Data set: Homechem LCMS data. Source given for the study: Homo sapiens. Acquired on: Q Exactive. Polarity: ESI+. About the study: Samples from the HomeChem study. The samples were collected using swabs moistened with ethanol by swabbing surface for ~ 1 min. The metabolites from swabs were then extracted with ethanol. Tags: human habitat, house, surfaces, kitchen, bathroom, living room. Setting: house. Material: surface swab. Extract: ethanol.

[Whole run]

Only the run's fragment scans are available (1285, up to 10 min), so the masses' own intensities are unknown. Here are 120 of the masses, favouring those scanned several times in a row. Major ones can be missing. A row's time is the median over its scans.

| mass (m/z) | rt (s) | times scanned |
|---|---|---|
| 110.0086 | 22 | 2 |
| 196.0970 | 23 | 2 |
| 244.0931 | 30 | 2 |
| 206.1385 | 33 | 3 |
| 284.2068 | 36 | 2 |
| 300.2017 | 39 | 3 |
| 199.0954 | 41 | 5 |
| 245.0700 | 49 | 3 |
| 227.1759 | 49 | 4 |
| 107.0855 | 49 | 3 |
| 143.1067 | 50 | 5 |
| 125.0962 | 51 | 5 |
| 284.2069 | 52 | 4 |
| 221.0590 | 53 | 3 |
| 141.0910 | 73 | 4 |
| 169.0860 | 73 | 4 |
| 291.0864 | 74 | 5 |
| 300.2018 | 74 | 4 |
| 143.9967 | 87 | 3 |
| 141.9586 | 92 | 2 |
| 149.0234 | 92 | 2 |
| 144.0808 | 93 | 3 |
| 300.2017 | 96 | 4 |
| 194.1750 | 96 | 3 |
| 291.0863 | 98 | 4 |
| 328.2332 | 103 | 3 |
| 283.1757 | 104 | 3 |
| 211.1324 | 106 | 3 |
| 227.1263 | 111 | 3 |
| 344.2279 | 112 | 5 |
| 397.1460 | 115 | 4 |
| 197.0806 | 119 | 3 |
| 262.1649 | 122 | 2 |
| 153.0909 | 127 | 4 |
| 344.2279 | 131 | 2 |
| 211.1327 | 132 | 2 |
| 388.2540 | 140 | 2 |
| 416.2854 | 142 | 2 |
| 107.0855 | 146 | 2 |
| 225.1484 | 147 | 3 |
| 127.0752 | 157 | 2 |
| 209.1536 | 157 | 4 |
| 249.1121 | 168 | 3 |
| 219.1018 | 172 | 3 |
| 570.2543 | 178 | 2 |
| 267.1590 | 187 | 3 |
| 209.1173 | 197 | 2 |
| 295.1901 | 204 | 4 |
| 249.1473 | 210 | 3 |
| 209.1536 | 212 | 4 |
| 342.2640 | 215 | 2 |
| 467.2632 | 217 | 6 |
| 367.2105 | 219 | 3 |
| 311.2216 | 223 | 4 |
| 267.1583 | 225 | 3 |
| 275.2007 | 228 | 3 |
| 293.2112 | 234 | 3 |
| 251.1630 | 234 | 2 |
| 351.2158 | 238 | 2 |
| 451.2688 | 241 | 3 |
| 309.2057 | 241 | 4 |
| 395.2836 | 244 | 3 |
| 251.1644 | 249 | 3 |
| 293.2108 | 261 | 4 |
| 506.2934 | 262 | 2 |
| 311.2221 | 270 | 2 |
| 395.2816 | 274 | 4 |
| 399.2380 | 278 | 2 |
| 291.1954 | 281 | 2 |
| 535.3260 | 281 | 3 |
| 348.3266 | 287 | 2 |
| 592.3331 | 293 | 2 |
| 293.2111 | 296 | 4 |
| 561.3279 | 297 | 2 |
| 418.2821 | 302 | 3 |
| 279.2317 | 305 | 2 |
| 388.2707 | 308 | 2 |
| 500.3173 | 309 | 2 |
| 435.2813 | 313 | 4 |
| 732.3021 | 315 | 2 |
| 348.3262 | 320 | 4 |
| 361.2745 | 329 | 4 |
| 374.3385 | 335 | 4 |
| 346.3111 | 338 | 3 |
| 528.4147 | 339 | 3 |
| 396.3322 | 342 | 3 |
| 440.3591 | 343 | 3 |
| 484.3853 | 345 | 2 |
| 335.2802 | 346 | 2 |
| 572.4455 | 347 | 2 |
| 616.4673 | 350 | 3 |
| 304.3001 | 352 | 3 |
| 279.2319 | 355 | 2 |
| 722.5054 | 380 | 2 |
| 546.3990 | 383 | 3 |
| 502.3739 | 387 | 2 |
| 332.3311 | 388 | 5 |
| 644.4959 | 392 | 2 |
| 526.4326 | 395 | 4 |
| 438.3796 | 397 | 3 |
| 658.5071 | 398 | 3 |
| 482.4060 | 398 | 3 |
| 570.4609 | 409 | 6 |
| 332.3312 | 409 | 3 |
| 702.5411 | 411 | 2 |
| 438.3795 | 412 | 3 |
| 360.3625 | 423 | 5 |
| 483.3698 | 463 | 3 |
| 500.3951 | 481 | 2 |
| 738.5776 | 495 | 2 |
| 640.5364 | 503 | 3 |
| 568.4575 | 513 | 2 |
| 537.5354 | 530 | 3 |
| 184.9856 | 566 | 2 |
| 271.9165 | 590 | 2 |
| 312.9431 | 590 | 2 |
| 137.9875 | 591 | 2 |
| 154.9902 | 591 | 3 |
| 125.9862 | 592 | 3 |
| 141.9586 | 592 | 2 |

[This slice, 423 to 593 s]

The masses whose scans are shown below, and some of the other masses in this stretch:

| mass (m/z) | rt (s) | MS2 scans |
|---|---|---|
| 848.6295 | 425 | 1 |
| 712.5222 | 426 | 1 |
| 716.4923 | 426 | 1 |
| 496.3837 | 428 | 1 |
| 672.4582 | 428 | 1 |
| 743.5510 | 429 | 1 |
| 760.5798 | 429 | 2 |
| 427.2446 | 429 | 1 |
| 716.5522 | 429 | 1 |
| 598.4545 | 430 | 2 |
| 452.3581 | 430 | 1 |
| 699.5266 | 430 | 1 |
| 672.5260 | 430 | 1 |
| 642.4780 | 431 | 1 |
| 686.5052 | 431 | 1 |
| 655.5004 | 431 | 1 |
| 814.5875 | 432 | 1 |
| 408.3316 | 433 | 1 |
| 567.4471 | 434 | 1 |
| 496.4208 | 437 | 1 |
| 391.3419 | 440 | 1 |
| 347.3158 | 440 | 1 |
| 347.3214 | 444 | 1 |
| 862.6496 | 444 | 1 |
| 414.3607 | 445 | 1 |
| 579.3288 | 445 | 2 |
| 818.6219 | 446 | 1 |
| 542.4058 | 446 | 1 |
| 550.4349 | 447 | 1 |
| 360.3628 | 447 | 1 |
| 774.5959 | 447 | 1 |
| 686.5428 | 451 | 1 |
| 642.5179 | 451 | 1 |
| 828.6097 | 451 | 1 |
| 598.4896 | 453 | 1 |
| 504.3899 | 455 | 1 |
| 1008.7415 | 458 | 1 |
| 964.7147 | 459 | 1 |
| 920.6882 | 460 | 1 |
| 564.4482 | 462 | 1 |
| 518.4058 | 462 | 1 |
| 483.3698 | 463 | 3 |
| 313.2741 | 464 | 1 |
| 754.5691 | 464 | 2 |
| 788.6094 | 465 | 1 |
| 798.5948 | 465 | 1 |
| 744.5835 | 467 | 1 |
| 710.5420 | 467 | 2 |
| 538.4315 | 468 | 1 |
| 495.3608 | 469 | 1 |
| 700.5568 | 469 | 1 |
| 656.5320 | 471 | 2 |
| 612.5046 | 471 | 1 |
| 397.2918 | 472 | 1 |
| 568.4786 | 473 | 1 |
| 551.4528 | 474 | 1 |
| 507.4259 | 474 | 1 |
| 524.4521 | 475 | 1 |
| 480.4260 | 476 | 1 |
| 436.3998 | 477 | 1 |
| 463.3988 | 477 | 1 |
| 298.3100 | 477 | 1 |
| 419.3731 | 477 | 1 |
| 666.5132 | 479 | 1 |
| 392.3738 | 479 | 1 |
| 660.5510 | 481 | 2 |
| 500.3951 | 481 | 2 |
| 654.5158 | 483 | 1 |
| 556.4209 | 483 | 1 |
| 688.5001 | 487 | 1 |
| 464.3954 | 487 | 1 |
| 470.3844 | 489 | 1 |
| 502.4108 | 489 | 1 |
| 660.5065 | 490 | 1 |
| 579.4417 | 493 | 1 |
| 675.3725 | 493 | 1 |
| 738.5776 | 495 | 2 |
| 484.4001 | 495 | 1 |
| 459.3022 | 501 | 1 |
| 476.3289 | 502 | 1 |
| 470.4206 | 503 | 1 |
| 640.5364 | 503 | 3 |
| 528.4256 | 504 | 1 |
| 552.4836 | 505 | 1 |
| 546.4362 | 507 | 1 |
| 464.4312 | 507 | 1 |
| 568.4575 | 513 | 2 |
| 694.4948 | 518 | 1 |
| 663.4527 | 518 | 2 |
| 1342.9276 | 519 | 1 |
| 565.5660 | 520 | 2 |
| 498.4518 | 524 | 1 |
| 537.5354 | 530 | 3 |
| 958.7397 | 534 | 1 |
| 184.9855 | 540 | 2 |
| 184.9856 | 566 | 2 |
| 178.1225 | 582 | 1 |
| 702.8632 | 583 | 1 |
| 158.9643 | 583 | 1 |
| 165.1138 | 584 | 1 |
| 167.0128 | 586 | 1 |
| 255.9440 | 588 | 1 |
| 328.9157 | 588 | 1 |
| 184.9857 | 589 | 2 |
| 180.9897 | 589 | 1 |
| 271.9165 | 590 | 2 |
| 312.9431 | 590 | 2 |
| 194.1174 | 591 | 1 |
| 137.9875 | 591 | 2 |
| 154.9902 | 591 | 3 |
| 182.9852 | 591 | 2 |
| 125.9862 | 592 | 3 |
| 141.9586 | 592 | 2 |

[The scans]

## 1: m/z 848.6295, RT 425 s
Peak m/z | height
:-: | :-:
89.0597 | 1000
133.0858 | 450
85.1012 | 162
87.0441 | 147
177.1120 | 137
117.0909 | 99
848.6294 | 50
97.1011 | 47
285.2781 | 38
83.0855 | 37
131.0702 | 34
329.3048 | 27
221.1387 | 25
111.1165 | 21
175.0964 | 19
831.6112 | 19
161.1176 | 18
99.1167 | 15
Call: Likely formula C42H86O15 ([M+NH4]+, ion C42H90NO15+). Estimated probability 0.79. Likely class: Organooxygen compounds.
Possible structures for C42H86O15 [M+NH4]+ (probability):
  CCCCCCCCCCCCCCOCCOCCOCCOCCOCCOCCOCCOCCOCCOCCOCCOCCOCCOCCO, p=0.47
  none of these, p=0.53
Fragment ions:
  85.1012 = C6H13+
  87.0441 = C4H7O2+
  89.0597 = C4H9O2+
  97.1011 = C7H13+
  117.0909 = C6H13O2+
  133.0858 = C6H13O3+
  177.1120 = C8H17O4+
  848.6294 = C42H90NO15+ (precursor)

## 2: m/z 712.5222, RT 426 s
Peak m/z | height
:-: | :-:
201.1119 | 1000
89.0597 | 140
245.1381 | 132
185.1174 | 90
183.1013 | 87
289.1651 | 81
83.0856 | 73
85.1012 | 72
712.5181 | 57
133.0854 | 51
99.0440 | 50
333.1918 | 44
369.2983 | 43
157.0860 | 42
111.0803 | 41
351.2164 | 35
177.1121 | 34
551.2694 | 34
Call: Fragments with one fitting formula: 99.0440 C5H7O2+, 89.0597 C4H9O2+, 85.1012 C6H13+, 83.0856 C6H11+.

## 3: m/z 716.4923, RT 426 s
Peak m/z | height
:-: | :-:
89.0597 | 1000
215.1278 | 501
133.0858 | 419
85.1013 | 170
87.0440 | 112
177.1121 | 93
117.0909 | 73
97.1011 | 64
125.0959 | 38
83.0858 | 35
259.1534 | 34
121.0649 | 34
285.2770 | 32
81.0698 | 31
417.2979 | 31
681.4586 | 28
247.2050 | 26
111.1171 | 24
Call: Candidate ion formulas, none certain: C38H70NO11+, score 0.11. Fragments with one fitting formula: 133.0858 C6H13O3+, 117.0909 C6H13O2+, 97.1011 C7H13+, 89.0597 C4H9O2+, 87.0440 C4H7O2+, 85.1013 C6H13+.

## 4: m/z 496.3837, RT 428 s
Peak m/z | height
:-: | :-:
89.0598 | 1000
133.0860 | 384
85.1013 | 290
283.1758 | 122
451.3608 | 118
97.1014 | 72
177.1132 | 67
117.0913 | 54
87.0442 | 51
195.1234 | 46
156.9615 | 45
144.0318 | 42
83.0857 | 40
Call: Likely formula C25H50O8 ([M+NH4]+, ion C25H54NO8+). Estimated probability 0.74.
Possible structures for C25H50O8 [M+NH4]+ (probability):
  CCCCCCCCCCCCOCCOCCOCCOCCOCCOCCOC=O (in silico), p=0.16
  none of these, p=0.84
Fragment ions:
  85.1013 = C6H13+
  87.0442 = C4H7O2+
  89.0598 = C4H9O2+
  97.1014 = C7H13+
  117.0913 = C6H13O2+
  133.0860 = C6H13O3+
  195.1234 = C8H19O5+
  283.1758 = C12H27O7+

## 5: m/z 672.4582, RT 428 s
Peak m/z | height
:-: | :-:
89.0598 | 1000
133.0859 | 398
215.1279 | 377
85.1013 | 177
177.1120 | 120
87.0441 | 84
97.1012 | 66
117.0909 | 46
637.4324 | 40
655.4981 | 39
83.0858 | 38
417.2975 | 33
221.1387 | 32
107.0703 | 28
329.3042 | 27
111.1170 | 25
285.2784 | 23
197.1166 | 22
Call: Candidate ion formulas, none certain: C36H67NO8P+, score 0.33; C34H68NNaO8P+, score 0.11. Fragments with one fitting formula: 133.0859 C6H13O3+, 97.1012 C7H13+, 89.0598 C4H9O2+, 87.0441 C4H7O2+, 85.1013 C6H13+.

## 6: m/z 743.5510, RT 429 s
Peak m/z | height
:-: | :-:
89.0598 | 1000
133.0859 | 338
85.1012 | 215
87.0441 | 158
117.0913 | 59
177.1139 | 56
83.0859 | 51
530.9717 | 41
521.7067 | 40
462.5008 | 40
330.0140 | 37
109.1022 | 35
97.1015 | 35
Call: Tentatively CCCCCCCCCCCCCCOCCOCCOCCOCCOCCOCCOCCOCCOCCOCCOCCOCCO or a related isomer (C38H78O13, [M+H]+). Estimated probability 0.51.
Fragment ions:
  83.0859 = C6H11+
  85.1012 = C6H13+
  87.0441 = C4H7O2+
  89.0598 = C4H9O2+
  117.0913 = C6H13O2+
  133.0859 = C6H13O3+

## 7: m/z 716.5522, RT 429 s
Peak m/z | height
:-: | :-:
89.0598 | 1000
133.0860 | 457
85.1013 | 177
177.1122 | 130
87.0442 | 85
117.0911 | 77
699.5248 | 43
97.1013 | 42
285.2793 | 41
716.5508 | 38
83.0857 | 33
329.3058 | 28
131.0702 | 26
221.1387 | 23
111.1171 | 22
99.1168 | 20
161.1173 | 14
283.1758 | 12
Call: Tentatively CCCCCCCCCCCCCCOCCOCCOCCOCCOCCOCCOCCOCCOCCOCCOCCO or a related isomer (C36H74O12, [M+NH4]+). Estimated probability 0.69.
Fragment ions:
  85.1013 = C6H13+
  87.0442 = C4H7O2+
  89.0598 = C4H9O2+
  97.1013 = C7H13+
  117.0911 = C6H13O2+
  133.0860 = C6H13O3+
  177.1122 = C8H17O4+
  285.2793 = C18H37O2+
  699.5248 = C36H75O12+
  716.5508 = C36H78NO12+ (precursor)

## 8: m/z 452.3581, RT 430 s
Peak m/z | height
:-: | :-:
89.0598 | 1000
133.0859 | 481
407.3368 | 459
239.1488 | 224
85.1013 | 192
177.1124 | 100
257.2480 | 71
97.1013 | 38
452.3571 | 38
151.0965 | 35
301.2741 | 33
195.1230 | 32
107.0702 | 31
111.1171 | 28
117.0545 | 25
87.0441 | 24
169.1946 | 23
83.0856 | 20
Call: Likely formula C23H46O7 ([M+NH4]+, ion C23H50NO7+). Estimated probability 0.75. Likely class: Carboxylic acids and derivatives.
Fragment ions:
  85.1013 = C6H13+
  89.0598 = C4H9O2+
  133.0859 = C6H13O3+
  177.1124 = C8H17O4+
  239.1488 = C10H23O6+
  257.2480 = C16H33O2+
  407.3368 = C22H47O6+
  452.3571 = C23H50NO7+ (precursor)

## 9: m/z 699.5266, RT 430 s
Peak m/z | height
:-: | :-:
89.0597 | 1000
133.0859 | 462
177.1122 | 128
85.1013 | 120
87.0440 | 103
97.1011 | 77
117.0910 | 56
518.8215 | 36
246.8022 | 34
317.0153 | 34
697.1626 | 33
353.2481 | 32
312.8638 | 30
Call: Comes out with scan 7, and together they fit one molecule, C36H74O12, as [M+NH4]+ there and [M+H]+ here. Tentatively CCCCCCCCCCCCCCOCCOCCOCCOCCOCCOCCOCCOCCOCCOCCOCCO or a related isomer (C36H74O12, [M+H]+). This scan alone may not settle the call. Estimated probability 0.54.
Fragment ions:
  85.1013 = C6H13+
  87.0440 = C4H7O2+
  89.0597 = C4H9O2+
  97.1011 = C7H13+
  117.0910 = C6H13O2+
  133.0859 = C6H13O3+
  177.1122 = C8H17O4+

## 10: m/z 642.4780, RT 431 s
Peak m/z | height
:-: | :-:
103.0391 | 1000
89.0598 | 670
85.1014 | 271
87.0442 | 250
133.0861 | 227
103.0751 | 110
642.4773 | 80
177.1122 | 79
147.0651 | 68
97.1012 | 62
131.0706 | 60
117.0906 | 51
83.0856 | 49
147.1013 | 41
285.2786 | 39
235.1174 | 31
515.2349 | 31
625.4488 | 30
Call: Tentatively CCCCCCCCCCCCCCOCCOCCOCCOCCOCCOCCOCCOCCOCC(=O)O or a related isomer (C32H64O11, [M+NH4]+). Estimated probability 0.60.
Fragment ions:
  83.0856 = C6H11+
  85.1014 = C6H13+
  87.0442 = C4H7O2+
  89.0598 = C4H9O2+
  97.1012 = C7H13+
  103.0391 = C4H7O3+
  103.0751 = C5H11O2+
  117.0906 = C6H13O2+
  131.0706 = C6H11O3+
  133.0861 = C6H13O3+
  147.0651 = C6H11O4+
  147.1013 = C7H15O3+
  177.1122 = C8H17O4+
  642.4773 = C32H68NO11+ (precursor)

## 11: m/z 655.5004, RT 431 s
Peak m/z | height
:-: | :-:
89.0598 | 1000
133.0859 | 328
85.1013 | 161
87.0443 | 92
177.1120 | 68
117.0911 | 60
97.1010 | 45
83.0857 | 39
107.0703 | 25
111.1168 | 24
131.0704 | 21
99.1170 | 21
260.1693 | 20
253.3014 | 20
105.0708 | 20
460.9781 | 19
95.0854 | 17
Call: Candidate ion formulas, none certain: C34H71O11+, score 0.16. Fragments with one fitting formula: 133.0859 C6H13O3+, 117.0911 C6H13O2+, 89.0598 C4H9O2+, 87.0443 C4H7O2+, 85.1013 C6H13+.

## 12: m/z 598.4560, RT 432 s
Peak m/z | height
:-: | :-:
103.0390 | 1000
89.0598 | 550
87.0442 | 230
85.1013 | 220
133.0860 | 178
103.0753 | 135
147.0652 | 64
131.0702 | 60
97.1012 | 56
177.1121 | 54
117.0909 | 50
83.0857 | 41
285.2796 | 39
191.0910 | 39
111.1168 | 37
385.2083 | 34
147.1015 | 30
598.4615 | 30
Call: Fragments with one fitting formula: 147.0652 C6H11O4+, 133.0860 C6H13O3+, 131.0702 C6H11O3+, 103.0753 C5H11O2+, 103.0390 C4H7O3+, 97.1012 C7H13+, 89.0598 C4H9O2+, 87.0442 C4H7O2+, 85.1013 C6H13+.

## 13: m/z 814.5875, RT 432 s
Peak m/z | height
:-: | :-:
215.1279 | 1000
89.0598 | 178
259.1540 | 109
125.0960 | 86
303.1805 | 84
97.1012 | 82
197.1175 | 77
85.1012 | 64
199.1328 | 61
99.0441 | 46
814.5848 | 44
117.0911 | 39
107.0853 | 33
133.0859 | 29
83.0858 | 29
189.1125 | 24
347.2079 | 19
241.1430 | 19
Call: Ion formula probably C41H84NO14+. Estimated probability 0.58.
Possible structures for C41H80O14 [M+NH4]+ (probability):
  CCCCCCCCCCCCOCCOCCOCCOCCOCCOCCOCCOCCOCCOCCOC(=O)CCCCCCCC(=O)O (in silico), p=0.19
  none of these, p=0.81
Fragment ions:
  85.1012 = C6H13+
  89.0598 = C4H9O2+
  97.1012 = C7H13+
  99.0441 = C5H7O2+
  125.0960 = C8H13O+
  197.1175 = C11H17O3+
  199.1328 = C11H19O3+
  215.1279 = C11H19O4+
  259.1540 = C13H23O5+
  303.1805 = C15H27O6+
  814.5848 = C41H84NO14+ (precursor)

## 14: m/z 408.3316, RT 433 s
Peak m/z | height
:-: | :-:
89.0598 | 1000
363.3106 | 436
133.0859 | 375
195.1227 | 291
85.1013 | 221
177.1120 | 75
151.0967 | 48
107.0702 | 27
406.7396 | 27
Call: Tentatively 2-[2-[2-(2-dodecoxyethoxy)ethoxy]ethoxy]ethyl formate, CCCCCCCCCCCCOCCOCCOCCOCCOC=O or a related isomer (C21H42O6, [M+NH4]+). Estimated probability 0.56.
Fragment ions:
  85.1013 = C6H13+
  151.0967 = C6H15O4+
  195.1227 = C8H19O5+
  363.3106 = C20H43O5+

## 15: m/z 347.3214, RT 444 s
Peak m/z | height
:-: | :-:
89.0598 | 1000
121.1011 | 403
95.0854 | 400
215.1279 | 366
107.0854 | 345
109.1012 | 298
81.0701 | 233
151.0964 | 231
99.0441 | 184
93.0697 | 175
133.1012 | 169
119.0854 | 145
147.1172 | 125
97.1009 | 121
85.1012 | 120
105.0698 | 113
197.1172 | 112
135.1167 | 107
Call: Fragments with one fitting formula: 147.1172 C11H15+, 135.1167 C10H15+, 133.1012 C10H13+, 121.1011 C9H13+, 119.0854 C9H11+, 109.1012 C8H13+, 107.0854 C8H11+, 105.0698 C8H9+, 99.0441 C5H7O2+, 97.1009 C7H13+, 95.0854 C7H11+, 93.0697 C7H9+, 89.0598 C4H9O2+, 85.1012 C6H13+, 81.0701 C6H9+.

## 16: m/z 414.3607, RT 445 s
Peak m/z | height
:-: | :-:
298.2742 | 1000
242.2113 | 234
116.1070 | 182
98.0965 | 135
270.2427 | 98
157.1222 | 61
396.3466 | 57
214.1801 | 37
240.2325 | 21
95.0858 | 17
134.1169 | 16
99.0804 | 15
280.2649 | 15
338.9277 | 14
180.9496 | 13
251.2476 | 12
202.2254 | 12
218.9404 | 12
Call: Fragments with one fitting formula: 157.1222 C9H17O2+, 116.1070 C6H14NO+, 98.0965 C6H12N+.

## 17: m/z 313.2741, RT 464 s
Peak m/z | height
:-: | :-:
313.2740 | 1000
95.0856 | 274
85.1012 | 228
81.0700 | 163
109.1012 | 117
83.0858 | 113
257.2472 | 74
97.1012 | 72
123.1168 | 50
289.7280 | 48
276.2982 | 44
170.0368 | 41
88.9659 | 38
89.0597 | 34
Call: The ion is C19H37O3+. Estimated probability 1.00.
Fragment ions:
  81.0700 = C6H9+
  83.0858 = C6H11+
  85.1012 = C6H13+
  95.0856 = C7H11+
  97.1012 = C7H13+
  109.1012 = C8H13+
  123.1168 = C9H15+
  257.2472 = C16H33O2+
  313.2740 = C19H37O3+ (precursor)

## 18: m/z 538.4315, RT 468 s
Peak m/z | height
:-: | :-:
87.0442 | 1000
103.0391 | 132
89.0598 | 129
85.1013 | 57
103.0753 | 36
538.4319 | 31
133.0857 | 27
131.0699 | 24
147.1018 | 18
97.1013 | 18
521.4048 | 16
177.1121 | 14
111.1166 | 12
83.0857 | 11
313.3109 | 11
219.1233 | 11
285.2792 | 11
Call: Likely formula C28H56O8 ([M+NH4]+, ion C28H60NO8+). Estimated probability 0.96. Likely class: Carboxylic acids and derivatives.
Possible structures for C28H56O8 [M+NH4]+ (probability):
  CCCCCCCCCCCCCCOCCOCCOCCOCCOCCOCCOC(C)=O (in silico), p=0.15
  CCCCCCCCCCCCCCCCOCCOCCOCCOCCOCCOCC(=O)O, p=0.05
  CCCCCCCCCCCCCCOCCOCCOCCOCCOCCOCCC(=O)OC (in silico), p=0.04
  none of these, p=0.76
Fragment ions:
  85.1013 = C6H13+
  87.0442 = C4H7O2+
  103.0391 = C4H7O3+
  538.4319 = C28H60NO8+ (precursor)

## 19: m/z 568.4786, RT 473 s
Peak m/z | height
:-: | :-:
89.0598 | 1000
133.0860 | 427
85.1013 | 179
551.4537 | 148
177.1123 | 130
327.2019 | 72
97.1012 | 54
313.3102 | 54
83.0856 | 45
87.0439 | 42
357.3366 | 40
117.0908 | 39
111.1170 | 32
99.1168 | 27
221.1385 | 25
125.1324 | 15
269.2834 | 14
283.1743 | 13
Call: Tentatively CCCCCCCCCCCCCCCCOCCOCCOCCOCCOCCOCCOCCO or a related isomer (C30H62O8, [M+NH4]+). Estimated probability 0.70.
Fragment ions:
  83.0856 = C6H11+
  85.1013 = C6H13+
  87.0439 = C4H7O2+
  97.1012 = C7H13+
  327.2019 = C14H31O8+
  551.4537 = C30H63O8+

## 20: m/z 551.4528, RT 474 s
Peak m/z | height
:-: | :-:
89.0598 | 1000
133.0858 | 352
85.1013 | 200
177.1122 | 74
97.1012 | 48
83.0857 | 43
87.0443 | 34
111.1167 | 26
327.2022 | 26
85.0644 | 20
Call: Elutes with scan 19, and the two masses fit one molecule, C30H62O8, as [M+NH4]+ there and [M+H]+ here. That would make the ion C30H63O8+.
Fragment ions:
  83.0857 = C6H11+
  85.1013 = C6H13+
  97.1012 = C7H13+

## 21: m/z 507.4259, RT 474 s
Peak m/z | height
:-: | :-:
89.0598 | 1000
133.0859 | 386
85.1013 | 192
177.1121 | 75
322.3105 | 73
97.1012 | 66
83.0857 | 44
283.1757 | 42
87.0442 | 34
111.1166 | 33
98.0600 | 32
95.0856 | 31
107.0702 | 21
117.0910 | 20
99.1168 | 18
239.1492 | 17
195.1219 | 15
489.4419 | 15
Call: Likely formula C28H58O7 ([M+H]+, ion C28H59O7+). Estimated probability 0.99.
Possible structures for C28H58O7 [M+H]+ (probability):
  CCCCCCCCCCCCCCCCOCCOCCOCCOCCOCCOCCO, p=0.44
  none of these, p=0.56
Fragment ions:
  83.0857 = C6H11+
  85.1013 = C6H13+
  97.1012 = C7H13+
  283.1757 = C12H27O7+

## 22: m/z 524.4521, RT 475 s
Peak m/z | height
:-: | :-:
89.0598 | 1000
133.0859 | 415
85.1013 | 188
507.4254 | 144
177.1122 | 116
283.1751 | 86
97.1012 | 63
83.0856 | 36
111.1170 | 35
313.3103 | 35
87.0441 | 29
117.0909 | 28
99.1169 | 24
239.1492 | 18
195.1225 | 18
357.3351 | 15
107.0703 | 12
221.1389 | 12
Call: Elutes with scan 21, and the two masses fit one molecule, C28H58O7, as [M+H]+ there and [M+NH4]+ here. Tentatively CCCCCCCCCCCCCCCCOCCOCCOCCOCCOCCOCCO or a related isomer (C28H58O7, [M+NH4]+). Estimated probability 0.57.
Fragment ions:
  85.1013 = C6H13+
  97.1012 = C7H13+
  283.1751 = C12H27O7+
  507.4254 = C28H59O7+

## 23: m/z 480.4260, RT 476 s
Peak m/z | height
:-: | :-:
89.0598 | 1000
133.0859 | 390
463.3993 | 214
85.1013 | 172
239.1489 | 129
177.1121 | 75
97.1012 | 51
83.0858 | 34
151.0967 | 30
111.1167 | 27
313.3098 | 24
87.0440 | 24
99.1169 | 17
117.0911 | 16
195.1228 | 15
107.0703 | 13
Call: Tentatively 2-[2-[2-[2-(2-hexadecoxyethoxy)ethoxy]ethoxy]ethoxy]ethanol, CCCCCCCCCCCCCCCCOCCOCCOCCOCCOCCO or a related isomer (C26H54O6, [M+NH4]+). Estimated probability 0.56.
Fragment ions:
  85.1013 = C6H13+
  97.1012 = C7H13+
  239.1489 = C10H23O6+
  463.3993 = C26H55O6+

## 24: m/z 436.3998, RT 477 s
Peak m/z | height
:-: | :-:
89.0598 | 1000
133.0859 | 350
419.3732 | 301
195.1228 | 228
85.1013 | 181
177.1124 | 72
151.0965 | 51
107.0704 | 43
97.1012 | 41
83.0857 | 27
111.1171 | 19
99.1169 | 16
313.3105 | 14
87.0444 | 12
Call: [M+NH4]+ of C24H50O5; probably 2-[2-[2-(2-hexadecoxyethoxy)ethoxy]ethoxy]ethanol, CCCCCCCCCCCCCCCCOCCOCCOCCOCCO or a near isomer. Estimated probability 0.73.
Fragment ions:
  85.1013 = C6H13+
  97.1012 = C7H13+
  107.0704 = C4H11O3+
  151.0965 = C6H15O4+
  195.1228 = C8H19O5+
  419.3732 = C24H51O5+

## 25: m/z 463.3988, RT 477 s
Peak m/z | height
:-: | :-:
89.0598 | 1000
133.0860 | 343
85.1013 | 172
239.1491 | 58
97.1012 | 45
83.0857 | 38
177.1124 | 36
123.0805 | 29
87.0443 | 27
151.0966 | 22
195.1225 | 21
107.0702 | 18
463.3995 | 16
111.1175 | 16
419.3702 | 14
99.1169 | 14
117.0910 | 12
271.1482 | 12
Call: Appears at about the same time as scan 23, and together they fit one molecule, C26H54O6, as [M+NH4]+ there and [M+H]+ here. The ion is then C26H55O6+.
Fragment ions:
  85.1013 = C6H13+
  97.1012 = C7H13+
  239.1491 = C10H23O6+
  463.3995 = C26H55O6+ (precursor)

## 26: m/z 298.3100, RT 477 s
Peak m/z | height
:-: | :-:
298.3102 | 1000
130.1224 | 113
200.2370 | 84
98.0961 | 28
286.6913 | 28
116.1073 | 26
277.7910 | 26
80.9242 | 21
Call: Tentatively Tridemorph, CCCCCCCCCCCCCN1CC(C)OC(C)C1 or a related isomer (C19H39NO, [M+H]+). Estimated probability 0.65.
Fragment ions:
  98.0961 = C6H12N+
  116.1073 = C6H14NO+
  130.1224 = C7H16NO+
  200.2370 = C13H30N+
  298.3102 = C19H40NO+ (precursor)

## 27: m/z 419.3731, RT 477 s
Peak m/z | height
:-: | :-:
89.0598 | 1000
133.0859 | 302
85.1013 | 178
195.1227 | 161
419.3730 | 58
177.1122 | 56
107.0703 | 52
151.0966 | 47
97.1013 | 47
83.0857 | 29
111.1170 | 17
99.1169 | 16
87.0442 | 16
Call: Elutes with scan 24, and the two masses fit one molecule, C24H50O5, as [M+NH4]+ there and [M+H]+ here. So this ion is probably C24H51O5+.
Fragment ions:
  85.1013 = C6H13+
  97.1013 = C7H13+
  107.0703 = C4H11O3+
  151.0966 = C6H15O4+
  195.1227 = C8H19O5+
  419.3730 = C24H51O5+ (precursor)

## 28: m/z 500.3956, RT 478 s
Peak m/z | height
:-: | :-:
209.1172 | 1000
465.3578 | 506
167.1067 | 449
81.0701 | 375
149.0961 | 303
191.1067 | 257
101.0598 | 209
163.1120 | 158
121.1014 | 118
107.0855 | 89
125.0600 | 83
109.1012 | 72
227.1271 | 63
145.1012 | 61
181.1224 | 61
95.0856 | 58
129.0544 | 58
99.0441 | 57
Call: Likely formula C28H50O6 ([M+NH4]+, ion C28H54NO6+). Estimated probability 0.99.
Fragment ions:
  81.0701 = C6H9+
  95.0856 = C7H11+
  99.0441 = C5H7O2+
  101.0598 = C5H9O2+
  107.0855 = C8H11+
  109.1012 = C8H13+
  121.1014 = C9H13+
  125.0600 = C7H9O2+
  129.0544 = C6H9O3+
  145.1012 = C11H13+
  149.0961 = C10H13O+
  163.1120 = C11H15O+
  167.1067 = C10H15O2+
  181.1224 = C11H17O2+
  191.1067 = C12H15O2+
  209.1172 = C12H17O3+
  227.1271 = C12H19O4+
  465.3578 = C28H49O5+

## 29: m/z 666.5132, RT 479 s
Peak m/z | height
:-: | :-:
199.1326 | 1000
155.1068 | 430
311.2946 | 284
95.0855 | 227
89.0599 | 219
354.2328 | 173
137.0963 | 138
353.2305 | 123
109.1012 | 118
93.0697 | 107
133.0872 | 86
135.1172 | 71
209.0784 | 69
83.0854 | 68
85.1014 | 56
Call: Fragments with one fitting formula: 155.1068 C9H15O2+, 137.0963 C9H13O+, 135.1172 C10H15+, 109.1012 C8H13+, 95.0855 C7H11+, 93.0697 C7H9+, 89.0599 C4H9O2+, 85.1014 C6H13+, 83.0854 C6H11+.

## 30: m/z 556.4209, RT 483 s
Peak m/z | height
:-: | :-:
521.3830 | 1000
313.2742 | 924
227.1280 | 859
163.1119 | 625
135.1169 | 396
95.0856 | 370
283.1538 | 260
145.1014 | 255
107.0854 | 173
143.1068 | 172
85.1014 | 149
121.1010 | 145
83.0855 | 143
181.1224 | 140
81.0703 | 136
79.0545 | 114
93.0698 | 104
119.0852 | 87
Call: Likely formula C31H54O7 ([M+NH4]+, ion C31H58NO7+). Estimated probability 0.98.
Fragment ions:
  79.0545 = C6H7+
  81.0703 = C6H9+
  83.0855 = C6H11+
  85.1014 = C6H13+
  93.0698 = C7H9+
  95.0856 = C7H11+
  107.0854 = C8H11+
  119.0852 = C9H11+
  121.1010 = C9H13+
  135.1169 = C10H15+
  143.1068 = C8H15O2+
  145.1014 = C11H13+
  163.1119 = C11H15O+
  181.1224 = C11H17O2+
  227.1280 = C12H19O4+
  283.1538 = C15H23O5+
  313.2742 = C19H37O3+
  521.3830 = C31H53O6+

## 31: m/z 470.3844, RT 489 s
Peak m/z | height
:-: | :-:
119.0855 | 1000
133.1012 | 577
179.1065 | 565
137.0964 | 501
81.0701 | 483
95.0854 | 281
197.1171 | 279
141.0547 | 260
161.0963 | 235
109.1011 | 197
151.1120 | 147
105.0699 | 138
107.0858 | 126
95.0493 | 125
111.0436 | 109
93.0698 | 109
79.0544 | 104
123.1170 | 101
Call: Ion formula probably C27H52NO5+. Estimated probability 0.77.
Fragment ions:
  79.0544 = C6H7+
  81.0701 = C6H9+
  93.0698 = C7H9+
  95.0493 = C6H7O+
  95.0854 = C7H11+
  105.0699 = C8H9+
  107.0858 = C8H11+
  109.1011 = C8H13+
  111.0436 = C6H7O2+
  119.0855 = C9H11+
  123.1170 = C9H15+
  133.1012 = C10H13+
  137.0964 = C9H13O+
  141.0547 = C7H9O3+
  151.1120 = C10H15O+
  161.0963 = C11H13O+
  179.1065 = C11H15O2+
  197.1171 = C11H17O3+

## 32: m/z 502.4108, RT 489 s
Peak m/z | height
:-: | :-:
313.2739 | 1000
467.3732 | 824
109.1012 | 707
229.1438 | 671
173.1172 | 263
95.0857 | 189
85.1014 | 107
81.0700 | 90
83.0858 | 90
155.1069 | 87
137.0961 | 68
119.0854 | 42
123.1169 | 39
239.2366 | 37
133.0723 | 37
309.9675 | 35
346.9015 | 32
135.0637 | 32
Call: Ion formula probably C28H56NO6+.
Fragment ions:
  81.0700 = C6H9+
  83.0858 = C6H11+
  85.1014 = C6H13+
  95.0857 = C7H11+
  109.1012 = C8H13+
  119.0854 = C9H11+
  137.0961 = C9H13O+
  155.1069 = C9H15O2+
  173.1172 = C9H17O3+
  229.1438 = C12H21O4+
  313.2739 = C19H37O3+
  467.3732 = C28H51O5+

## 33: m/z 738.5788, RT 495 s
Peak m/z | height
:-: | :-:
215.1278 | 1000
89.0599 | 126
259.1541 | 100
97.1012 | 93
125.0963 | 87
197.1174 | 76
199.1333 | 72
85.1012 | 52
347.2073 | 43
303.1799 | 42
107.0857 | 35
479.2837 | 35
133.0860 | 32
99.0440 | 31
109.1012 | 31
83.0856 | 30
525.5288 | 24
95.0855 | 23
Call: Fragments with one fitting formula: 125.0963 C8H13O+, 97.1012 C7H13+, 89.0599 C4H9O2+, 85.1012 C6H13+.

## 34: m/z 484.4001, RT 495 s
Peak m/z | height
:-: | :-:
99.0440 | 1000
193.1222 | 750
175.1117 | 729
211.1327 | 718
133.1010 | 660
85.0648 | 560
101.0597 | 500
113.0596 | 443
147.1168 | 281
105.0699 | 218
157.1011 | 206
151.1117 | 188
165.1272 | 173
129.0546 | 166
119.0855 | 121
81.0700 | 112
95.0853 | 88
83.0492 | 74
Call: The ion is C28H54NO5+. Estimated probability 0.96.
Fragment ions:
  81.0700 = C6H9+
  83.0492 = C5H7O+
  85.0648 = C5H9O+
  95.0853 = C7H11+
  99.0440 = C5H7O2+
  101.0597 = C5H9O2+
  105.0699 = C8H9+
  113.0596 = C6H9O2+
  119.0855 = C9H11+
  129.0546 = C6H9O3+
  133.1010 = C10H13+
  147.1168 = C11H15+
  151.1117 = C10H15O+
  157.1011 = C12H13+
  165.1272 = C11H17O+
  175.1117 = C12H15O+
  193.1222 = C12H17O2+
  211.1327 = C12H19O3+

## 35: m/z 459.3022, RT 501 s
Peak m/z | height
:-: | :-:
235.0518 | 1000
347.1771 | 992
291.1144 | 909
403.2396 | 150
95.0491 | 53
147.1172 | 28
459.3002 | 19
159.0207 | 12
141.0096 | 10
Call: Likely formula C28H43O3P ([M+H]+, ion C28H44O3P+). Estimated probability 0.90.
Possible structures for C28H43O3P [M+H]+ (probability):
  bis(2,4-ditert-butylphenyl) hydrogen phosphite, CC(C)(C)c1ccc(OP(O)Oc2ccc(C(C)(C)C)cc2C(C)(C)C)c(C(C)(C)C)c1, p=0.49
  bis(3,5-ditert-butylphenyl) hydrogen phosphite, CC(C)(C)c1cc(OP(O)Oc2cc(C(C)(C)C)cc(C(C)(C)C)c2)cc(C(C)(C)C)c1, p=0.03
  bis(3,4-ditert-butylphenyl) hydrogen phosphite, CC(C)(C)c1ccc(OP(O)Oc2ccc(C(C)(C)C)c(C(C)(C)C)c2)cc1C(C)(C)C, p=0.03
  none of these, p=0.45
Fragment ions:
  235.0518 = C12H12O3P+
  291.1144 = C16H20O3P+
  347.1771 = C20H28O3P+
  403.2396 = C24H36O3P+
  459.3002 = C28H44O3P+ (precursor)

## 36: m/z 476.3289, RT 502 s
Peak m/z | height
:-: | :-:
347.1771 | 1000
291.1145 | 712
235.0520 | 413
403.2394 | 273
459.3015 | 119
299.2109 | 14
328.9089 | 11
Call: Comes out with scan 35, and together they fit one molecule, C28H43O3P, as [M+H]+ there and [M+NH4]+ here. Tentatively bis(2,4-ditert-butylphenyl) hydrogen phosphite, CC(C)(C)c1ccc(OP(O)Oc2ccc(C(C)(C)C)cc2C(C)(C)C)c(C(C)(C)C)c1 (C28H43O3P, [M+NH4]+). Estimated probability 0.57. Likely class: Benzene and substituted derivatives.
Possible structures for C28H43O3P [M+NH4]+ (probability):
  bis(2,4-ditert-butylphenyl) hydrogen phosphite, CC(C)(C)c1ccc(OP(O)Oc2ccc(C(C)(C)C)cc2C(C)(C)C)c(C(C)(C)C)c1, p=0.57
  none of these, p=0.43
Fragment ions:
  235.0520 = C12H12O3P+
  291.1145 = C16H20O3P+
  347.1771 = C20H28O3P+
  403.2394 = C24H36O3P+
  459.3015 = C28H44O3P+

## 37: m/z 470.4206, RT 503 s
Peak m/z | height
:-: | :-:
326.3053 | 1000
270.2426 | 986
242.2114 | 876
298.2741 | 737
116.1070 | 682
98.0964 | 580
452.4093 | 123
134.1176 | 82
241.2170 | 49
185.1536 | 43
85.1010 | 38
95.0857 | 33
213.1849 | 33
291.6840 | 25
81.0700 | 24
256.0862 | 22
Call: The ion is C28H56NO4+. Estimated probability 0.99.
Fragment ions:
  98.0964 = C6H12N+
  116.1070 = C6H14NO+
  134.1176 = C6H16NO2+
  185.1536 = C11H21O2+
  241.2170 = C15H29O2+
  242.2114 = C14H28NO2+
  270.2426 = C16H32NO2+
  298.2741 = C18H36NO2+
  326.3053 = C20H40NO2+
  452.4093 = C28H54NO3+

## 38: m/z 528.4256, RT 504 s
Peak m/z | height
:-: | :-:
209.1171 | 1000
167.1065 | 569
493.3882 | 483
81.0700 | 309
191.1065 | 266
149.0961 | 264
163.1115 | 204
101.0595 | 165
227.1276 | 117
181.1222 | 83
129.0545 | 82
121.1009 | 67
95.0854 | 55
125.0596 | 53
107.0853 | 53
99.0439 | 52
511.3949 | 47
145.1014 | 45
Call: The ion is C30H58NO6+. Estimated probability 0.98.
Fragment ions:
  81.0700 = C6H9+
  95.0854 = C7H11+
  99.0439 = C5H7O2+
  101.0595 = C5H9O2+
  107.0853 = C8H11+
  121.1009 = C9H13+
  125.0596 = C7H9O2+
  129.0545 = C6H9O3+
  145.1014 = C11H13+
  149.0961 = C10H13O+
  163.1115 = C11H15O+
  167.1065 = C10H15O2+
  181.1222 = C11H17O2+
  191.1065 = C12H15O2+
  209.1171 = C12H17O3+
  227.1276 = C12H19O4+
  493.3882 = C30H53O5+

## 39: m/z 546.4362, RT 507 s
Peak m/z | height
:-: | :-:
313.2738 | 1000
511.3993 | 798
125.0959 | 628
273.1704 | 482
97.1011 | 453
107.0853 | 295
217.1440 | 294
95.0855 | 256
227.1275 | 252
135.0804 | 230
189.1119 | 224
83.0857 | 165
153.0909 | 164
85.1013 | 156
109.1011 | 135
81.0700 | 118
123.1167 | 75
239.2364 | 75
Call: Likely formula C30H56O7 ([M+NH4]+, ion C30H60NO7+). Estimated probability 1.00. Likely class: Glycerolipids.
Possible structures for C30H56O7 [M+NH4]+ (probability):
  CCCCCCCCCCCCCCCC(=O)OCC(CO)OC(=O)CCCCCCCC(=O)OCC (in silico), p=0.06
  CCCCCCCCCCCCCCCC(=O)OC(CO)COC(=O)CCCCCCCC(=O)OCC (in silico), p=0.06
  CCCCCCCCCCCCCCCC(=O)OCC(O)COC(=O)CCCCCCCC(=O)OCC (in silico), p=0.04
  none of these, p=0.84
Fragment ions:
  81.0700 = C6H9+
  83.0857 = C6H11+
  85.1013 = C6H13+
  95.0855 = C7H11+
  97.1011 = C7H13+
  107.0853 = C8H11+
  109.1011 = C8H13+
  123.1167 = C9H15+
  125.0959 = C8H13O+
  135.0804 = C9H11O+
  153.0909 = C9H13O2+
  189.1119 = C9H17O4+
  217.1440 = C11H21O4+
  227.1275 = C12H19O4+
  239.2364 = C16H31O+
  273.1704 = C14H25O5+
  313.2738 = C19H37O3+
  511.3993 = C30H55O6+

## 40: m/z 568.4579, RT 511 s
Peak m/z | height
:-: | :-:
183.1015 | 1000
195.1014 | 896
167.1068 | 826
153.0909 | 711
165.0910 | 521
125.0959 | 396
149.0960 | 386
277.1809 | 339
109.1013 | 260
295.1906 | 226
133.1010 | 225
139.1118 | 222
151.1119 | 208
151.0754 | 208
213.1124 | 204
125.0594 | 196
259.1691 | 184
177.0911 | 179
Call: Likely formula C33H58O6 ([M+NH4]+, ion C33H62NO6+). Estimated probability 0.96.
Fragment ions:
  109.1013 = C8H13+
  125.0594 = C7H9O2+
  125.0959 = C8H13O+
  133.1010 = C10H13+
  139.1118 = C9H15O+
  149.0960 = C10H13O+
  151.0754 = C9H11O2+
  151.1119 = C10H15O+
  153.0909 = C9H13O2+
  165.0910 = C10H13O2+
  167.1068 = C10H15O2+
  177.0911 = C11H13O2+
  183.1015 = C10H15O3+
  195.1014 = C11H15O3+
  213.1124 = C11H17O4+
  259.1691 = C17H23O2+
  295.1906 = C17H27O4+

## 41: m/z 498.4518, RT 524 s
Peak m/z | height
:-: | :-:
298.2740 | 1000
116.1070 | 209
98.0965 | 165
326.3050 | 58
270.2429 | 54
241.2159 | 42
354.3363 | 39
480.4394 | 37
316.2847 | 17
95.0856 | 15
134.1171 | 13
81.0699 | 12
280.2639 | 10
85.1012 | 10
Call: The ion is C30H60NO4+. Estimated probability 1.00.
Fragment ions:
  98.0965 = C6H12N+
  116.1070 = C6H14NO+
  241.2159 = C15H29O2+
  270.2429 = C16H32NO2+
  298.2740 = C18H36NO2+
  326.3050 = C20H40NO2+

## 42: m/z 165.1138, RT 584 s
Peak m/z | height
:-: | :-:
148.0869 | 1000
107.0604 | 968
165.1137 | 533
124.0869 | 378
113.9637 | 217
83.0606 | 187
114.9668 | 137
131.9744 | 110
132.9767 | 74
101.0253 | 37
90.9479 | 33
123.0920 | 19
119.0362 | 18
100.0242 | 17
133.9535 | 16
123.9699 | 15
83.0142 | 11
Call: The ion is C8H13N4+. Estimated probability 1.00.
Fragment ions:
  83.0606 = C4H7N2+
  107.0604 = C6H7N2+
  124.0869 = C6H10N3+
  148.0869 = C8H10N3+
  165.1137 = C8H13N4+ (precursor)

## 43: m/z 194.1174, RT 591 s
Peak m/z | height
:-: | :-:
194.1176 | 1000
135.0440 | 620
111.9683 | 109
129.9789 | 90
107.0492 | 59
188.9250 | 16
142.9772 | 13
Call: The ion is C11H16NO2+. Estimated probability 1.00.
Possible structures for C11H16NO2 [M]+ (probability):
  (4-carboxyphenyl)methyl-trimethylazanium, C[N+](C)(C)Cc1ccc(C(=O)O)cc1, p=0.32
  none of these, p=0.68
Fragment ions:
  107.0492 = C7H7O+
  135.0440 = C8H7O2+
  194.1176 = C11H16NO2+ (precursor)

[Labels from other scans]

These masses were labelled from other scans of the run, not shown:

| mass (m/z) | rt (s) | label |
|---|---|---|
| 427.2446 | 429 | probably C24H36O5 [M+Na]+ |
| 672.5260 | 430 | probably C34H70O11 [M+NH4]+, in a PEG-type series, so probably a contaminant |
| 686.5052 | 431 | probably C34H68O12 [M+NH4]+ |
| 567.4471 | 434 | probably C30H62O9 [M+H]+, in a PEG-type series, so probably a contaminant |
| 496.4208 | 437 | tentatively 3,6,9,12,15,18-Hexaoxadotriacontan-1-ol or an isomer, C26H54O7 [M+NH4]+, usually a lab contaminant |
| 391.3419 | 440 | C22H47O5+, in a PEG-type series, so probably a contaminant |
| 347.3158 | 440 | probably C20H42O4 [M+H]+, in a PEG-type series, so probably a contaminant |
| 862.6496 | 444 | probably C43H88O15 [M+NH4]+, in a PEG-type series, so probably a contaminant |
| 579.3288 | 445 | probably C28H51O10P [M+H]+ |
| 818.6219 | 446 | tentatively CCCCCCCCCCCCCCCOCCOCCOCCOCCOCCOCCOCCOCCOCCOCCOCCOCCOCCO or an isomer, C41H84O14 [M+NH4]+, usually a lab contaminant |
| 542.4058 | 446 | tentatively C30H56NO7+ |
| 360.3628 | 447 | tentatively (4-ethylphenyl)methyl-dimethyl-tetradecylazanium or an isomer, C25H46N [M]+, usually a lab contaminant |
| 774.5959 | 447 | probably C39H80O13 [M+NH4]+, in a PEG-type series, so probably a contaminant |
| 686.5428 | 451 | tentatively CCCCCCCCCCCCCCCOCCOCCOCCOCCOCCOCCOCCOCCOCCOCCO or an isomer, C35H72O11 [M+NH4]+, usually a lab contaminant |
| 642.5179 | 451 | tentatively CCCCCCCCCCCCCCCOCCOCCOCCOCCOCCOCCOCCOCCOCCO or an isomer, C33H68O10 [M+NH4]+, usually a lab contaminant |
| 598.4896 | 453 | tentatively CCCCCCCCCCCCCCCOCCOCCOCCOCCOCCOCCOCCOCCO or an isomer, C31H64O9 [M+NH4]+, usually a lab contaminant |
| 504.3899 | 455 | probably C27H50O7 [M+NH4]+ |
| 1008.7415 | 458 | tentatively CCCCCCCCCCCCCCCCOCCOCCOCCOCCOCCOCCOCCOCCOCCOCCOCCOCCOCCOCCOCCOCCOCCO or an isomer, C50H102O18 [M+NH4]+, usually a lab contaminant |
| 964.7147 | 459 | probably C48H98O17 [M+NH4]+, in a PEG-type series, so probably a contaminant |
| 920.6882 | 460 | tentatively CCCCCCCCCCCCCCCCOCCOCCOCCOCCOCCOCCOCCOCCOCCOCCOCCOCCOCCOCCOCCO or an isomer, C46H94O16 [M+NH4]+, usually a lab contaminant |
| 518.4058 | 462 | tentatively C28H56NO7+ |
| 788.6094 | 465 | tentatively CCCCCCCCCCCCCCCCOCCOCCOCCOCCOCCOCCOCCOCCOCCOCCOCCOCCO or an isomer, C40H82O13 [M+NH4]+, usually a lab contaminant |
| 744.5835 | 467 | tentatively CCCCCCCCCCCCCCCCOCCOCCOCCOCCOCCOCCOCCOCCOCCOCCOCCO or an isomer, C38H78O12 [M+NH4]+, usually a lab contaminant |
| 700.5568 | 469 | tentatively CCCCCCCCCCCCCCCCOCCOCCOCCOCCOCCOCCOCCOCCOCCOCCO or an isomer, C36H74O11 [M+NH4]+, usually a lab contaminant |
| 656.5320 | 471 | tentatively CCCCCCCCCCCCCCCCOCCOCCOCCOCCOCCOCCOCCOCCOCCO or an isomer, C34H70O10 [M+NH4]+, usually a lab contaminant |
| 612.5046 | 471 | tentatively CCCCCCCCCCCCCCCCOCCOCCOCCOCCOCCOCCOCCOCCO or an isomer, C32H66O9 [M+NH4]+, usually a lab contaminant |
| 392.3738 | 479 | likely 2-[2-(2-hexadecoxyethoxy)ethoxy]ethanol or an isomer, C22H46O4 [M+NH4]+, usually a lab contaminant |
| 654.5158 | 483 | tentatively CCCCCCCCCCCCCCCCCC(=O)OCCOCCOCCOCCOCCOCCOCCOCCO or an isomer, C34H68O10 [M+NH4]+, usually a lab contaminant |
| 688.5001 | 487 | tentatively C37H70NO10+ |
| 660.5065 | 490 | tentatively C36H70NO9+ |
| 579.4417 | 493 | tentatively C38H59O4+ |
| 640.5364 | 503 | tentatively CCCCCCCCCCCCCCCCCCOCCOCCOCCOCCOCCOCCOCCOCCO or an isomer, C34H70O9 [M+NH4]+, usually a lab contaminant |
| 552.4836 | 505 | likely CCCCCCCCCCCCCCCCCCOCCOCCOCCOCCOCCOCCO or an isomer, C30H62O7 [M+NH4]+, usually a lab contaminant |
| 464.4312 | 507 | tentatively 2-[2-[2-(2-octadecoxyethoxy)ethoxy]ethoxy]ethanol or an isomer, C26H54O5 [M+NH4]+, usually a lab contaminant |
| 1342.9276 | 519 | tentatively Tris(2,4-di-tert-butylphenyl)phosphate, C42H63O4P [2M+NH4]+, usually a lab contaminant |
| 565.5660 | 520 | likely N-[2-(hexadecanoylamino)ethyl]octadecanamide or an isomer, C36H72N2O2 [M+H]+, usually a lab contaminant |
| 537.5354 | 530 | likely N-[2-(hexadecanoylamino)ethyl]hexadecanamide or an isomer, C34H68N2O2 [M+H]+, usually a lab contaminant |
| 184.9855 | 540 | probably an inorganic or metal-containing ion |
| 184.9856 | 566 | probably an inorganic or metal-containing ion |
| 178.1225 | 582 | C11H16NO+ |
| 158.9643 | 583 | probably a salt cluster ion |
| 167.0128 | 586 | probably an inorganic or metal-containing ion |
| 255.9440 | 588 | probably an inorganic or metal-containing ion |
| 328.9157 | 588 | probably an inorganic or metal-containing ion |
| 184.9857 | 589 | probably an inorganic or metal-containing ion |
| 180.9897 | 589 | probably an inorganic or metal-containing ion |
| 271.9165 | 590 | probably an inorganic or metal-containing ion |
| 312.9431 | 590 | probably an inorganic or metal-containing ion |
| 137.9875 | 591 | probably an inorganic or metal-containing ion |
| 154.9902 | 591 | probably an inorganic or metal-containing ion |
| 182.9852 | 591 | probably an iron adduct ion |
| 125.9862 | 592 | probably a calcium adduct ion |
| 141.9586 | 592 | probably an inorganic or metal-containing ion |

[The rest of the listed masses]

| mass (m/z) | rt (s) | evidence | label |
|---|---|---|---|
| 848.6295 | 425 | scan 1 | probably C42H86O15 [M+NH4]+, in a PEG-type series, so probably a contaminant |
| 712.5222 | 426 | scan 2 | unlabelled |
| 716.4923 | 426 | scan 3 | unlabelled |
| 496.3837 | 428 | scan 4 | probably C25H50O8 [M+NH4]+ |
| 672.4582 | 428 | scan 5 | unlabelled |
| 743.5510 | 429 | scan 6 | tentatively CCCCCCCCCCCCCCOCCOCCOCCOCCOCCOCCOCCOCCOCCOCCOCCOCCO or an isomer, C38H78O13 [M+H]+, usually a lab contaminant |
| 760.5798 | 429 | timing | probably [M+NH4]+ of the molecule that gives 743.5510 (C38H78O13), usually a lab contaminant |
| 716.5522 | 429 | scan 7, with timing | probably [M+NH4]+ of the molecule that gives 699.5266 (C36H74O12), usually a lab contaminant |
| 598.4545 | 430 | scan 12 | unlabelled |
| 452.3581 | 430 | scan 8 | probably C23H46O7 [M+NH4]+ |
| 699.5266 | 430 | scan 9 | tentatively CCCCCCCCCCCCCCOCCOCCOCCOCCOCCOCCOCCOCCOCCOCCOCCO or an isomer, C36H74O12 [M+H]+, usually a lab contaminant |
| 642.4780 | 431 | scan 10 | tentatively CCCCCCCCCCCCCCOCCOCCOCCOCCOCCOCCOCCOCCOCC(=O)O or an isomer, C32H64O11 [M+NH4]+, usually a lab contaminant |
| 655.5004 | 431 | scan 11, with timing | probably [M+H]+ of the molecule that gives 672.5260 (C34H70O11), in a PEG-type series, so probably a contaminant |
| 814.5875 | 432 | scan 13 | tentatively C41H84NO14+ |
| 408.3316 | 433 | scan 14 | tentatively 2-[2-[2-(2-dodecoxyethoxy)ethoxy]ethoxy]ethyl formate or an isomer, C21H42O6 [M+NH4]+, usually a lab contaminant |
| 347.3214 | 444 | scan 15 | unlabelled |
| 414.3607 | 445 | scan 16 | unlabelled |
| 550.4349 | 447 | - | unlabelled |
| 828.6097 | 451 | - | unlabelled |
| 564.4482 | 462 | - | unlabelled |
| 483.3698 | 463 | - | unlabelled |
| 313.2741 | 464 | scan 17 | C19H37O3+ |
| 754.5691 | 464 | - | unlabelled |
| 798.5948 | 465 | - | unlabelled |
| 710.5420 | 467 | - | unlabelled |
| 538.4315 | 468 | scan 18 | probably C28H56O8 [M+NH4]+ |
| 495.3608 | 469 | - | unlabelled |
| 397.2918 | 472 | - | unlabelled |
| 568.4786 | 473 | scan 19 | tentatively CCCCCCCCCCCCCCCCOCCOCCOCCOCCOCCOCCOCCO or an isomer, C30H62O8 [M+NH4]+, usually a lab contaminant |
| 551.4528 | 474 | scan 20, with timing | probably [M+H]+ of the molecule that gives 568.4786 (tentatively CCCCCCCCCCCCCCCCOCCOCCOCCOCCOCCOCCOCCO or an isomer), usually a lab contaminant |
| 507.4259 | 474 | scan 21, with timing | probably [M+H]+ of the molecule that gives 524.4521 (tentatively CCCCCCCCCCCCCCCCOCCOCCOCCOCCOCCOCCO or an isomer), usually a lab contaminant |
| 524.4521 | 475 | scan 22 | tentatively CCCCCCCCCCCCCCCCOCCOCCOCCOCCOCCOCCO or an isomer, C28H58O7 [M+NH4]+, usually a lab contaminant |
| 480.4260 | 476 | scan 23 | tentatively 2-[2-[2-[2-(2-hexadecoxyethoxy)ethoxy]ethoxy]ethoxy]ethanol or an isomer, C26H54O6 [M+NH4]+, usually a lab contaminant |
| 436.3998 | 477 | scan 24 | likely 2-[2-[2-(2-hexadecoxyethoxy)ethoxy]ethoxy]ethanol or an isomer, C24H50O5 [M+NH4]+, usually a lab contaminant |
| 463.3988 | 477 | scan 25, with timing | probably [M+H]+ of the molecule that gives 480.4260 (C26H54O6), usually a lab contaminant |
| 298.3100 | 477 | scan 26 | tentatively Tridemorph or an isomer, C19H39NO [M+H]+ |
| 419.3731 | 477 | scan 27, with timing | probably [M+H]+ of the molecule that gives 436.3998 (C24H50O5), usually a lab contaminant |
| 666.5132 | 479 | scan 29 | unlabelled |
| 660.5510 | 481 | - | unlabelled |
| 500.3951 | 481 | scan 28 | probably C28H50O6 [M+NH4]+ |
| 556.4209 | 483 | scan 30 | probably C31H54O7 [M+NH4]+ |
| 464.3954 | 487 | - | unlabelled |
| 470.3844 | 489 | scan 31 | tentatively C27H52NO5+ |
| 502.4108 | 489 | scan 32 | tentatively C28H56NO6+ |
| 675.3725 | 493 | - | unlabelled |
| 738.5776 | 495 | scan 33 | unlabelled |
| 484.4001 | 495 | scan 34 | C28H54NO5+ |
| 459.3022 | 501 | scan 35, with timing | probably [M+H]+ of the molecule that gives 476.3289 (C28H43O3P), usually a lab contaminant |
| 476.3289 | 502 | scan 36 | tentatively bis(2,4-ditert-butylphenyl) hydrogen phosphite, C28H43O3P [M+NH4]+, usually a lab contaminant |
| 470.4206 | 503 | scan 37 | C28H56NO4+ |
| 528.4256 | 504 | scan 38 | C30H58NO6+ |
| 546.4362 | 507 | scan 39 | probably C30H56O7 [M+NH4]+ |
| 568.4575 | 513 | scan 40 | probably C33H58O6 [M+NH4]+ |
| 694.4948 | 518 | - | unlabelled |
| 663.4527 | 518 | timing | probably [M+H]+ of the molecule that gives 1342.9276 (tentatively Tris(2,4-di-tert-butylphenyl)phosphate), usually a lab contaminant |
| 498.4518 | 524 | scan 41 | C30H60NO4+ |
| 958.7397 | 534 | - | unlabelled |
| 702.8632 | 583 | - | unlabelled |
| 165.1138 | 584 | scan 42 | C8H13N4+ |
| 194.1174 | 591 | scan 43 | C11H16NO2+ |

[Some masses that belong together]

- At 429 s, 2 masses probably come from one molecule, tentatively CCCCCCCCCCCCCCOCCOCCOCCOCCOCCOCCOCCOCCOCCOCCOCCOCCO or an isomer (C38H78O13), usually a lab contaminant: 743.5510 [M+H]+ and 760.5798 [M+NH4]+.
- At 430 s, 2 masses probably come from one molecule, tentatively CCCCCCCCCCCCCCOCCOCCOCCOCCOCCOCCOCCOCCOCCOCCOCCO or an isomer (C36H74O12), usually a lab contaminant: 699.5266 [M+H]+ and 716.5522 [M+NH4]+.
- At 430 s, 2 masses probably come from one molecule, C34H70O11, in a PEG-type series, so probably a contaminant: 672.5260 [M+NH4]+ and 655.5004 [M+H]+.
- At 473 s, 2 masses probably come from one molecule, tentatively CCCCCCCCCCCCCCCCOCCOCCOCCOCCOCCOCCOCCO or an isomer (C30H62O8), usually a lab contaminant: 568.4786 [M+NH4]+ and 551.4528 [M+H]+.
- At 475 s, 2 masses probably come from one molecule, tentatively CCCCCCCCCCCCCCCCOCCOCCOCCOCCOCCOCCO or an isomer (C28H58O7), usually a lab contaminant: 524.4521 [M+NH4]+ and 507.4259 [M+H]+.
- At 476 s, 2 masses probably come from one molecule, tentatively 2-[2-[2-[2-(2-hexadecoxyethoxy)ethoxy]ethoxy]ethoxy]ethanol or an isomer (C26H54O6), usually a lab contaminant: 480.4260 [M+NH4]+ and 463.3988 [M+H]+.
- At 477 s, 2 masses probably come from one molecule, likely 2-[2-[2-(2-hexadecoxyethoxy)ethoxy]ethoxy]ethanol or an isomer (C24H50O5), usually a lab contaminant: 436.3998 [M+NH4]+ and 419.3731 [M+H]+.
- At 502 s, 2 masses probably come from one molecule, tentatively bis(2,4-ditert-butylphenyl) hydrogen phosphite (C28H43O3P), usually a lab contaminant: 476.3289 [M+NH4]+ and 459.3022 [M+H]+.
- At 519 s, 2 masses probably come from one molecule, tentatively Tris(2,4-di-tert-butylphenyl)phosphate (C42H63O4P), usually a lab contaminant: 1342.9276 [2M+NH4]+ and 663.4527 [M+H]+.